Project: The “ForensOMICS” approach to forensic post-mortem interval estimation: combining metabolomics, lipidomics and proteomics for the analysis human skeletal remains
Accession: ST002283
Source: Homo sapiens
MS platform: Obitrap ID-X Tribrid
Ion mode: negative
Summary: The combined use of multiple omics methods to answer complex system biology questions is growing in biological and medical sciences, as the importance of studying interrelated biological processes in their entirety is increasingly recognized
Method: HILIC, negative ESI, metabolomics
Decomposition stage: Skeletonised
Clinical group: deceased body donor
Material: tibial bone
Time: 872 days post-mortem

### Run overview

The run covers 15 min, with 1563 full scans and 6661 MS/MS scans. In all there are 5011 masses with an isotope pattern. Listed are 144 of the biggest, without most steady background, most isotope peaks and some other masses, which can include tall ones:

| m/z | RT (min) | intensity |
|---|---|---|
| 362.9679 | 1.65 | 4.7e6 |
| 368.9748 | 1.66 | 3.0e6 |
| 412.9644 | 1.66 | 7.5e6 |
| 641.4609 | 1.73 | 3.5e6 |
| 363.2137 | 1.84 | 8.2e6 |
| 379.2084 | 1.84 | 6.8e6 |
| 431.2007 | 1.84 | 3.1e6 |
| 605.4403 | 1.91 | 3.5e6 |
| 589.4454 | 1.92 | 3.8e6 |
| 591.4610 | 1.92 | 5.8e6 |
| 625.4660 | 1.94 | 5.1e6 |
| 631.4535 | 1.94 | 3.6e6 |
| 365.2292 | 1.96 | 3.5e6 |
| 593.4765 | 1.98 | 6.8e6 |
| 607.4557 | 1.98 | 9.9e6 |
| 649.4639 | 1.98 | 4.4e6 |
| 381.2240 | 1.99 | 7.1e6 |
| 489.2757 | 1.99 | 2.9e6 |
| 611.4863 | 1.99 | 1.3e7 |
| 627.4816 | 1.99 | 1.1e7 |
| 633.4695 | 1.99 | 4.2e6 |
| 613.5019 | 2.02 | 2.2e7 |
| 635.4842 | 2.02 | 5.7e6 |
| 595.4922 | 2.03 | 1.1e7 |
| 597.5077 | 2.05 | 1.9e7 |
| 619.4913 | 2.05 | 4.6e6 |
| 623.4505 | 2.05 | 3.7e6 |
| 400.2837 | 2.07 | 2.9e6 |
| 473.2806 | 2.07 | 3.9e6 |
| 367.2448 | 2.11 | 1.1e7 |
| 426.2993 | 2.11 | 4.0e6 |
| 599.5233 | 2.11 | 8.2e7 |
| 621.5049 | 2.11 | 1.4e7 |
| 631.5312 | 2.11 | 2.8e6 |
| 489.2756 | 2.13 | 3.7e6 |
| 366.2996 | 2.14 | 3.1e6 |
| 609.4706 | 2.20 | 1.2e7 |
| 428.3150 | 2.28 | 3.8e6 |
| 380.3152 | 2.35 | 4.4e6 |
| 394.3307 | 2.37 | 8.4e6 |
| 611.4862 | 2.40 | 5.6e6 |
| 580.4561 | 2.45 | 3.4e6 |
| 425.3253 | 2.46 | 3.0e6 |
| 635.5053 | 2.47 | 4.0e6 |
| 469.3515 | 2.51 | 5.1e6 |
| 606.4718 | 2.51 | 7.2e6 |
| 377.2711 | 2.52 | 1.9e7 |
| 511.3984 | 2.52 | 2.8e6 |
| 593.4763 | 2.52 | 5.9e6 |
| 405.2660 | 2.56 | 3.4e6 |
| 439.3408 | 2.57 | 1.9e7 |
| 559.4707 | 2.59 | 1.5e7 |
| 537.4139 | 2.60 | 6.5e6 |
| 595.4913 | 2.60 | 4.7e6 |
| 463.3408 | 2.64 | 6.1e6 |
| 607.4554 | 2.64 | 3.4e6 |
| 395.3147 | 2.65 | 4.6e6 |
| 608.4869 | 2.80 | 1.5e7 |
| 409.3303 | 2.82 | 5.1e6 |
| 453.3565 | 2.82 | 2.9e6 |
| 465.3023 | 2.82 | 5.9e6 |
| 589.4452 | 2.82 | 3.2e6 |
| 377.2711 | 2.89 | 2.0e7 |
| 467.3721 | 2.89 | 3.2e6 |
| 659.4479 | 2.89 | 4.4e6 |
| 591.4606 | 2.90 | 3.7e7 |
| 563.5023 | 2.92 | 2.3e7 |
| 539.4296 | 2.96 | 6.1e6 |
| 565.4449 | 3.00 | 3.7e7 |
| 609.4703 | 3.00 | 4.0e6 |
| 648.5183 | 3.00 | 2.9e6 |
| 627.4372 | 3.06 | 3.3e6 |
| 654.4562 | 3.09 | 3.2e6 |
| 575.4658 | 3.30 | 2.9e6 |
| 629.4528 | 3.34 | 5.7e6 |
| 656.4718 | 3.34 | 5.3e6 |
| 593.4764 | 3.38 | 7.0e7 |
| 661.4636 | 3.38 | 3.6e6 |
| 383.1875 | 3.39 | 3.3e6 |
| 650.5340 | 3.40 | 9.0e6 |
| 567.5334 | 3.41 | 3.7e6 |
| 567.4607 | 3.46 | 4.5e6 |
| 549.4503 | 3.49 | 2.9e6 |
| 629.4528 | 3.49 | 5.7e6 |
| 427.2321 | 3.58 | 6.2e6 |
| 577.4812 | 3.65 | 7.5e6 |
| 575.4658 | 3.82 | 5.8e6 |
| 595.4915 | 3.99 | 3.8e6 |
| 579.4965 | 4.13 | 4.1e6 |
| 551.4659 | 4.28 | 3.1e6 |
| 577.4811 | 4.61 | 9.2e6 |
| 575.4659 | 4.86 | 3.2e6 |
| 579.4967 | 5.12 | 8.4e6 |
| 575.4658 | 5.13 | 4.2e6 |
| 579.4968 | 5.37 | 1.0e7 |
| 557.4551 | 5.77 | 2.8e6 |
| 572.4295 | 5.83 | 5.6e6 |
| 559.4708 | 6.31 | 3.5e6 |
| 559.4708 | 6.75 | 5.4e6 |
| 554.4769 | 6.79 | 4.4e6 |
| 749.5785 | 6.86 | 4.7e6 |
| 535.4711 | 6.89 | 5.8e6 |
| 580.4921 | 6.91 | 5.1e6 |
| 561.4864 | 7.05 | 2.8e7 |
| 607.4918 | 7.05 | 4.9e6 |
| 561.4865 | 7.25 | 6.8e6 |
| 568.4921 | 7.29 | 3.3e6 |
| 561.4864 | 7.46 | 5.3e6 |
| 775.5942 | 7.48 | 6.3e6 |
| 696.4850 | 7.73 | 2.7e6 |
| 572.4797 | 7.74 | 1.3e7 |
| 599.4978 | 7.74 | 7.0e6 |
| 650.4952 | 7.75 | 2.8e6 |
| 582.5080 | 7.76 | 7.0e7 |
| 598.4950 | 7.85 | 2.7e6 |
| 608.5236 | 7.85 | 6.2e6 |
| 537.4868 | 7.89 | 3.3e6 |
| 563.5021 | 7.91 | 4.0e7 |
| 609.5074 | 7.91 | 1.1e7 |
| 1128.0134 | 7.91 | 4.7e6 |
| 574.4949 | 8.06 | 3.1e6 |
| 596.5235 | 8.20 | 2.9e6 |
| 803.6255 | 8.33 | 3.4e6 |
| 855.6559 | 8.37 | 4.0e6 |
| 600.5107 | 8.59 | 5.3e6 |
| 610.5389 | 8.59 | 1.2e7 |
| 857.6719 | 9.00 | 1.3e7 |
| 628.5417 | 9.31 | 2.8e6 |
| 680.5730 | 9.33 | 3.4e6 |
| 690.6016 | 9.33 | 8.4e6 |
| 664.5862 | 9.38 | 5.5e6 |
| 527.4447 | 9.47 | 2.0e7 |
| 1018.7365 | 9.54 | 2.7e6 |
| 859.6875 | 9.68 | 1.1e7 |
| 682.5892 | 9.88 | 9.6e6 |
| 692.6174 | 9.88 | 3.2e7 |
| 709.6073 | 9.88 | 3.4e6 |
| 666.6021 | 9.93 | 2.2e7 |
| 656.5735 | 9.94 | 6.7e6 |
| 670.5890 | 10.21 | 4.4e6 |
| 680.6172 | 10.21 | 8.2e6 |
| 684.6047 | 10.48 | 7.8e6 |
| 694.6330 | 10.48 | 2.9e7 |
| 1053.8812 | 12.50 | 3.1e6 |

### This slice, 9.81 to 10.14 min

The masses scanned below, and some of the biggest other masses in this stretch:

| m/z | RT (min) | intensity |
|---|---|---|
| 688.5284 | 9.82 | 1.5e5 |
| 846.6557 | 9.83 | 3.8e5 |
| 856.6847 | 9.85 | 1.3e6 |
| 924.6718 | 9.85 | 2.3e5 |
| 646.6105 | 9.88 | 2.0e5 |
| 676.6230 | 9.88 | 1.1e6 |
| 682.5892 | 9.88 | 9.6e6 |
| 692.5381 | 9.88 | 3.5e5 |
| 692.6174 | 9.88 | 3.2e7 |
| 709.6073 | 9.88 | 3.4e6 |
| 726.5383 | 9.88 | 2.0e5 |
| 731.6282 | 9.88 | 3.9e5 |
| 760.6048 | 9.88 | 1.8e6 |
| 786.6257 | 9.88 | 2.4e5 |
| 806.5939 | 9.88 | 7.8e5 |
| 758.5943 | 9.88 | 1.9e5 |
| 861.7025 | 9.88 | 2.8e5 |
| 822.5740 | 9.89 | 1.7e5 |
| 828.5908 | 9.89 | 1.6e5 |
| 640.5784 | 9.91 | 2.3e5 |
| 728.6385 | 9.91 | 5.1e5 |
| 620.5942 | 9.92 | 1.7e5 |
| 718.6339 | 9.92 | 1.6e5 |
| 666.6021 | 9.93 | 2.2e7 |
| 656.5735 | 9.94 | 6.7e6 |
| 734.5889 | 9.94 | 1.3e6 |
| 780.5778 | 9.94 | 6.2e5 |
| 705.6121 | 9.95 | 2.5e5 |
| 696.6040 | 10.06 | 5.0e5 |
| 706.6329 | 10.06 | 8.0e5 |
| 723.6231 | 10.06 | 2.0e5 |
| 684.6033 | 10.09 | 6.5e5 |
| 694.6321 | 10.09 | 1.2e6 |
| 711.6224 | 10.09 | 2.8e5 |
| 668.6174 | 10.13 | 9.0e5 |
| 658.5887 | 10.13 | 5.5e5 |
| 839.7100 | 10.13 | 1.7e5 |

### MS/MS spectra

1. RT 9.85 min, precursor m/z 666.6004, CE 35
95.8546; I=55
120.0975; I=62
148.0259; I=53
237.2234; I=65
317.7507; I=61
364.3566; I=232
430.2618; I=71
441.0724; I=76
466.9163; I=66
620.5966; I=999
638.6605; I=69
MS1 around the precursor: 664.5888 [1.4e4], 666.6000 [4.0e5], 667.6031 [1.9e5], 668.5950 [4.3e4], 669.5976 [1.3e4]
Composition C41H80NO5-; not identified further. (p = 1.00). Class: Sphingolipids.
Peak formulas, by exact mass:
- 620.5966 C40H78NO3-
- 364.3566 C24H46NO-
- 237.2234 C16H29O-
- 148.0259 C4H6NO5-

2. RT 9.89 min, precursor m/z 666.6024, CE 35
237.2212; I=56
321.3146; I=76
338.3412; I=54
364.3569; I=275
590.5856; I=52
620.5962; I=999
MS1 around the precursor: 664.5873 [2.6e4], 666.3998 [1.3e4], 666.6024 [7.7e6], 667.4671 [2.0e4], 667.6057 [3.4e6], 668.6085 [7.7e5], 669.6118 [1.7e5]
Composition C41H80NO5-; not identified further. (p = 1.00). Class: Sphingolipids.
Peak formulas, by exact mass:
- 620.5962 C40H78NO3-
- 590.5856 C39H76NO2-
- 364.3569 C24H46NO-
- 338.3412 C22H44NO-
- 321.3146 C22H41O-
- 237.2212 C16H29O-

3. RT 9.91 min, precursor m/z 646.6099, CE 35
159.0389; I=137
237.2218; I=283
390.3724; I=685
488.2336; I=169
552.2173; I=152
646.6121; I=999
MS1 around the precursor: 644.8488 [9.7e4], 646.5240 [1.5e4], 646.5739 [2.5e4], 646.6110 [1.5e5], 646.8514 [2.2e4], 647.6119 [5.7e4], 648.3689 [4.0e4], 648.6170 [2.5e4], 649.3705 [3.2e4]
Likely the lipid Cer 42:2;O2 (C42H81NO3, [M-H]-). (p = 0.72).
Peak formulas, by exact mass:
- 646.6121 C42H80NO3- (precursor)
- 390.3724 C26H48NO-
- 237.2218 C16H29O-

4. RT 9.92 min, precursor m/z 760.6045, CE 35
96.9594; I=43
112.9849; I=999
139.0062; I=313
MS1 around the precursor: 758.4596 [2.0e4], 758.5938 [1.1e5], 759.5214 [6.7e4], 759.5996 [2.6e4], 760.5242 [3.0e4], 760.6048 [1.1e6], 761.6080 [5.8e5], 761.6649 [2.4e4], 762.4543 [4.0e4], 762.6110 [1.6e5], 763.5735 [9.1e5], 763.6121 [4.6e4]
Appears at about the same time as scan 3, and the two masses fit one molecule, C42H81NO3, as [M-H]- there and [M+CF3COO]- here. From this scan alone: Composition C44H83NNaO7-; not identified further. This ion alone may not settle the call. (p = 0.98).
Peak formulas, by exact mass:
- 112.9849 C2H2NaO4-

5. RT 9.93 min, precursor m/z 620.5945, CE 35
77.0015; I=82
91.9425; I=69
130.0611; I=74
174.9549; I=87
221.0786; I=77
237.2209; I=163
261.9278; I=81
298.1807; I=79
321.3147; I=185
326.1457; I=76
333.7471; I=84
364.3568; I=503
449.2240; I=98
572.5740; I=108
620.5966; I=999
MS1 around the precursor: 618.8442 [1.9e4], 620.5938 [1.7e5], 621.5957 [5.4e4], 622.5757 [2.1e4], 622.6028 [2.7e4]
Comes out with scan 1, and the two masses fit one molecule, C40H79NO3, as [M+HCOO]- there and [M-H]- here. Likely the lipid Cer 40:1;O2 (C40H79NO3, [M-H]-). (p = 0.79).
Peak formulas, by exact mass:
- 620.5966 C40H78NO3- (precursor)
- 572.5740 C39H74NO-
- 364.3568 C24H46NO-
- 321.3147 C22H41O-
- 237.2209 C16H29O-

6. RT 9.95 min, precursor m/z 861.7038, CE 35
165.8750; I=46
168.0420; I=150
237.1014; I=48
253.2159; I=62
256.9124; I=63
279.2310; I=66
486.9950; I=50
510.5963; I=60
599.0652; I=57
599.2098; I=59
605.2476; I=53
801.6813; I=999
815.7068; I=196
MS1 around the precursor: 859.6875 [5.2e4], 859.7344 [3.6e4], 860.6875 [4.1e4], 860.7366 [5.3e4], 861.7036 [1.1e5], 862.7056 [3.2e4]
SM 42:0;O2, C47H97N2O6P, [M+HCOO]-; sphingomyelin by its class-specific fragments.
Peak formulas, by exact mass:
- 801.6813 C46H94N2O6P-
- 279.2310 C18H31O2-
- 253.2159 C16H29O2-
- 168.0420 C4H11NO4P-

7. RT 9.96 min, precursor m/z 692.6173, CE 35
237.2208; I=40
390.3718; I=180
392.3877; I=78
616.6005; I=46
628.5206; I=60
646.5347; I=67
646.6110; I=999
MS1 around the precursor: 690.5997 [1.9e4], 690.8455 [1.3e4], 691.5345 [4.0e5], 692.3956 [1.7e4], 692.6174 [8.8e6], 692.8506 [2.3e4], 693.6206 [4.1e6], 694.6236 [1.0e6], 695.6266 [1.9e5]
Comes out with scan 3, and together they fit one molecule, C42H81NO3, as [M-H]- there and [M+HCOO]- here. The ion is then C43H82NO5-.
Peak formulas, by exact mass:
- 646.6110 C42H80NO3-
- 616.6005 C41H78NO2-
- 392.3877 C26H50NO-
- 390.3718 C26H48NO-
- 237.2208 C16H29O-

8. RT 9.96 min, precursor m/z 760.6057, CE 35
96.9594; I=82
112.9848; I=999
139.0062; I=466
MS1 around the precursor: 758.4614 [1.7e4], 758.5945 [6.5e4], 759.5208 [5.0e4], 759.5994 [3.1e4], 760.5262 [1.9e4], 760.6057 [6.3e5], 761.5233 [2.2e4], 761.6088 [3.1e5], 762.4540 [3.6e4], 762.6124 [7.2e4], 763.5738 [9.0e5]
Appears at about the same time as scan 3, and together they fit one molecule, C42H81NO3, as [M-H]- there and [M+CF3COO]- here. Going by this scan only: Composition C44H83NNaO7-; not identified further. This ion alone may not settle the call. (p = 0.98).
Peak formulas, by exact mass:
- 112.9848 C2H2NaO4-

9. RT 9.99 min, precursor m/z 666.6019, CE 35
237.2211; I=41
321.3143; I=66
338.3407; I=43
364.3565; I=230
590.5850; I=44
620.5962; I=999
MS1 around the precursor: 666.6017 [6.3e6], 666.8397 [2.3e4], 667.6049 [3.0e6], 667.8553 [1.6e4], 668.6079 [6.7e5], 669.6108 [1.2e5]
Appears at about the same time as scan 5, and the two masses fit one molecule, C40H79NO3, as [M-H]- there and [M+HCOO]- here. The ion is then C41H80NO5-.
Peak formulas, by exact mass:
- 620.5962 C40H78NO3-
- 590.5850 C39H76NO2-
- 364.3565 C24H46NO-
- 338.3407 C22H44NO-
- 321.3143 C22H41O-
- 237.2211 C16H29O-

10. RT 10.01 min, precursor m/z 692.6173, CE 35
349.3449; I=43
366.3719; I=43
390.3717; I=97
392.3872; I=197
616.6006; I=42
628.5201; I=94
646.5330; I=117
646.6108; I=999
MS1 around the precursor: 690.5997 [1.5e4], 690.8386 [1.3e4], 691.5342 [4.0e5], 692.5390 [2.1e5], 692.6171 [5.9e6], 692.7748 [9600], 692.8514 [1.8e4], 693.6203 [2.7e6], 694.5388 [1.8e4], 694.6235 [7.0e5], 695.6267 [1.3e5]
Comes out with scan 3, and together they fit one molecule, C42H81NO3, as [M-H]- there and [M+HCOO]- here. The ion is then C43H82NO5-.
Peak formulas, by exact mass:
- 646.6108 C42H80NO3-
- 616.6006 C41H78NO2-
- 392.3872 C26H50NO-
- 390.3717 C26H48NO-
- 366.3719 C24H48NO-
- 349.3449 C24H45O-

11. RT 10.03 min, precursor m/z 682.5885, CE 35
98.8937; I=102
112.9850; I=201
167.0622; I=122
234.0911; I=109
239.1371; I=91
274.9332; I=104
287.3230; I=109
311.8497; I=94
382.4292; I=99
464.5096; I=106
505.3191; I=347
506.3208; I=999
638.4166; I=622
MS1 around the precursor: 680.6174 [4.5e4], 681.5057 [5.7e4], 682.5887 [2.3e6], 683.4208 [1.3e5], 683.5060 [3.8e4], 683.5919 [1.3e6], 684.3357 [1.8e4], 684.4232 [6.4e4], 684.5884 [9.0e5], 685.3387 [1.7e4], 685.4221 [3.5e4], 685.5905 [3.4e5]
Comes out with scan 3, and the two masses fit one molecule, C42H81NO3, as [M-H]- there and [M+Cl]- here. So this ion is probably C42H81ClNO3-.

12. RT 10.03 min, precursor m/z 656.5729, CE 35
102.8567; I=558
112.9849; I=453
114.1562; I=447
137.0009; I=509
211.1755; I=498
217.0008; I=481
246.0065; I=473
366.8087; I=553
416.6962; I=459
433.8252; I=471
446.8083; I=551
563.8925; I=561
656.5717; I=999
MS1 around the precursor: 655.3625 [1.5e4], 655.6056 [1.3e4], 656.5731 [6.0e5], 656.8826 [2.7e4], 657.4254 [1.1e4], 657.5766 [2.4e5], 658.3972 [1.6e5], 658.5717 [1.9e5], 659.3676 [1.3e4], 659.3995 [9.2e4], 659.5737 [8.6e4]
Appears at about the same time as scan 1, and the two masses fit one molecule, C40H79NO3, as [M+HCOO]- there and [M+Cl]- here. The ion is then C40H79ClNO3-.

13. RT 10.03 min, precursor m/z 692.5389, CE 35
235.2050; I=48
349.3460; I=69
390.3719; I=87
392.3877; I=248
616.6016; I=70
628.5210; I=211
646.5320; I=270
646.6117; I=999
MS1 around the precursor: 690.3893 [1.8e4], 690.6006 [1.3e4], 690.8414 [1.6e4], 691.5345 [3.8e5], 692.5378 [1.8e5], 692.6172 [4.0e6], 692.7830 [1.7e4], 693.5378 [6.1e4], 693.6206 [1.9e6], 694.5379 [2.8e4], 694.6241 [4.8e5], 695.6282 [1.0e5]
Likely inorganic or metal-containing ion. A better scan would help confirm this. (p = 0.78) The spectrum may be mixed.

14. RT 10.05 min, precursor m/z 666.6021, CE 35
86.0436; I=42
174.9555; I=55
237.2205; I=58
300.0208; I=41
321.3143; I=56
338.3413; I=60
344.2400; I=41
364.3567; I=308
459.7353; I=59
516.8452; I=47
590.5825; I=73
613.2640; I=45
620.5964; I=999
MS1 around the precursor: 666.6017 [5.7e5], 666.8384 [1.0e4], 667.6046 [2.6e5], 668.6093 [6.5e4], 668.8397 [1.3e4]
Elutes with scan 5, and together they fit one molecule, C40H79NO3, as [M-H]- there and [M+HCOO]- here. So this ion is probably C41H80NO5-.
Peak formulas, by exact mass:
- 620.5964 C40H78NO3-
- 590.5825 C39H76NO2-
- 364.3567 C24H46NO-
- 338.3413 C22H44NO-
- 321.3143 C22H41O-
- 237.2205 C16H29O-

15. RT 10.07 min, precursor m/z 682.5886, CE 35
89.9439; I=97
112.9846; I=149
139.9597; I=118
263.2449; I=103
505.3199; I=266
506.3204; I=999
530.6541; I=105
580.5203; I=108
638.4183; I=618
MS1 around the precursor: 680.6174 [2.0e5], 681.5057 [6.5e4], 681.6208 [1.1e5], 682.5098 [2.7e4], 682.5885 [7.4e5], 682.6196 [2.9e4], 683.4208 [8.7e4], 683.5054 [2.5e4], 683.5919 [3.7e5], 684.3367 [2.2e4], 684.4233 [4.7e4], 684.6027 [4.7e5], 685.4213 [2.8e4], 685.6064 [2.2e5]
Elutes with scan 3, and together they fit one molecule, C42H81NO3, as [M-H]- there and [M+Cl]- here. That would make the ion C42H81ClNO3-.

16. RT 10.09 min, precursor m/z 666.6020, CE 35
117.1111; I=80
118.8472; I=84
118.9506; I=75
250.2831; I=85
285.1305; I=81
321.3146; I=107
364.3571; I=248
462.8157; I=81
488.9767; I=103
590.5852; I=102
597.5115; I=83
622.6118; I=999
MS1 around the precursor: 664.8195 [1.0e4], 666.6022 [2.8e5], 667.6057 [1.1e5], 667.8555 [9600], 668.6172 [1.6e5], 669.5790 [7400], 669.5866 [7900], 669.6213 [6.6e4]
Comes out with scan 5, and the two masses fit one molecule, C40H79NO3, as [M-H]- there and [M+HCOO]- here. Without that clue: Likely inorganic or metal-containing ion. (p = 0.80)

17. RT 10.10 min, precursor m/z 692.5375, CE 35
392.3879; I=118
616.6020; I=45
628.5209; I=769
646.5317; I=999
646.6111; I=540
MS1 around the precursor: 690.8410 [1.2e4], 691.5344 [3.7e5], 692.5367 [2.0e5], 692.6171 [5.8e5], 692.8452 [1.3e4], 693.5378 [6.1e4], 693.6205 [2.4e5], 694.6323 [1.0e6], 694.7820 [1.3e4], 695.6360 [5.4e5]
Likely inorganic or metal-containing ion. A better scan would help confirm this. (p = 0.78) The spectrum may be mixed.

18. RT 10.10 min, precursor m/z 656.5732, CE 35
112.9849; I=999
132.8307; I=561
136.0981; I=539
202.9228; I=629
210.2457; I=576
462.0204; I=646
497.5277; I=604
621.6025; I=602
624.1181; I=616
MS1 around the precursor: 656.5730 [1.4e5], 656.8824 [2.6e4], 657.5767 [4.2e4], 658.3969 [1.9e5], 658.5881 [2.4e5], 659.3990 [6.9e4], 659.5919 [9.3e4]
This mass peaks at the same time as that of scan 1, and the two masses fit one molecule, C40H79NO3, as [M+HCOO]- there and [M+Cl]- here. So this ion is probably C40H79ClNO3-.

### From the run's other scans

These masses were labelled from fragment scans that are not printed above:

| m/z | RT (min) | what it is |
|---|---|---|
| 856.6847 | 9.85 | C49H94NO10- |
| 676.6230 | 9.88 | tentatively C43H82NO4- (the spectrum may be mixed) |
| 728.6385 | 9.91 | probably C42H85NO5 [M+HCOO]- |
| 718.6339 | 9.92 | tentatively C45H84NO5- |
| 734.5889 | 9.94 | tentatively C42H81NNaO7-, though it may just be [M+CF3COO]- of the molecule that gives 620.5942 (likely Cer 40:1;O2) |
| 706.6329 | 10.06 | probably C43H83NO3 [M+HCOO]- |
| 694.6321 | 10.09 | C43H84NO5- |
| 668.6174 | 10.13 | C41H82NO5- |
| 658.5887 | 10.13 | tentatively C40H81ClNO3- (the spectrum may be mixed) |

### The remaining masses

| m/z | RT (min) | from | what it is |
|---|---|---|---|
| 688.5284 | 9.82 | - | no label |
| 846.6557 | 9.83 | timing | probably [M+Cl]- of the molecule that gives 856.6847 (C48H93NO8) |
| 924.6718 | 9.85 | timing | probably [M+HCOO+HCOONa]- of the molecule that gives 856.6847 (C48H93NO8) |
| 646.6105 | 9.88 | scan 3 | likely Cer 42:2;O2, C42H81NO3 [M-H]- |
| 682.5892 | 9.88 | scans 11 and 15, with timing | probably [M+Cl]- of the molecule that gives 646.6105 (likely Cer 42:2;O2) |
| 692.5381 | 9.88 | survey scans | probably an isotope peak of 691.5344 |
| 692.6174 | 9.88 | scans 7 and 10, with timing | probably [M+HCOO]- of the molecule that gives 646.6105 (likely Cer 42:2;O2) |
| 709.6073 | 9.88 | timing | probably [M+NO3]- of the molecule that gives 646.6105 (likely Cer 42:2;O2) |
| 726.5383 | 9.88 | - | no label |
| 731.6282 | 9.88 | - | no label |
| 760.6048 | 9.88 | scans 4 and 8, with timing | probably C44H83NNaO7-, though it may just be [M+CF3COO]- of the molecule that gives 646.6105 (likely Cer 42:2;O2) |
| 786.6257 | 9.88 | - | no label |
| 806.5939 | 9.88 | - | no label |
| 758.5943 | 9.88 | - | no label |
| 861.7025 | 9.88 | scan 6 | SM 42:0;O2, C47H97N2O6P [M+HCOO]- |
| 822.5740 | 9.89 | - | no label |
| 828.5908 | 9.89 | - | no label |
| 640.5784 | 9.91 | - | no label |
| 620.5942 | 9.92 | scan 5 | likely Cer 40:1;O2, C40H79NO3 [M-H]- |
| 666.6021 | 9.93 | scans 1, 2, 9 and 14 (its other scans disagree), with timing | probably [M+HCOO]- of the molecule that gives 620.5942 (likely Cer 40:1;O2) |
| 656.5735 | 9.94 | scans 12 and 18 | tentatively C40H79ClNO3- (the spectrum may be mixed) |
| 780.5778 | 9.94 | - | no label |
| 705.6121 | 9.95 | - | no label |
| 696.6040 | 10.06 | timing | probably [M+Cl]- of the molecule that gives 706.6329 (C43H83NO3) |
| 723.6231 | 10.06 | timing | probably [M+NO3]- of the molecule that gives 706.6329 (C43H83NO3) |
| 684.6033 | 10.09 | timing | probably [M+Cl]- of the molecule that gives 694.6321 (C42H83NO3) |
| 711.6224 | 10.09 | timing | probably [M+NO3]- of the molecule that gives 694.6321 (C42H83NO3) |
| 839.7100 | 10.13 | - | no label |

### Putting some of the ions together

- At 9.85 min, 3 masses probably come from one molecule, C48H93NO8: 856.6847 [M+HCOO]-, 846.6557 [M+Cl]- and 924.6718 [M+HCOO+HCOONa]-.
- At 9.88 min, 4 masses probably come from one molecule, likely Cer 42:2;O2 (C42H81NO3): 646.6105 [M-H]-, 692.6174 [M+HCOO]-, 682.5892 [M+Cl]- and 709.6073 [M+NO3]-.
- At 9.92 min, 2 masses probably come from one molecule, likely Cer 40:1;O2 (C40H79NO3): 620.5942 [M-H]- and 666.6021 [M+HCOO]-.
- At 10.06 min, 3 masses probably come from one molecule, C43H83NO3: 706.6329 [M+HCOO]-, 696.6040 [M+Cl]- and 723.6231 [M+NO3]-.
- At 10.09 min, 3 masses probably come from one molecule, C42H83NO3: 694.6321 [M+HCOO]-, 684.6033 [M+Cl]- and 711.6224 [M+NO3]-.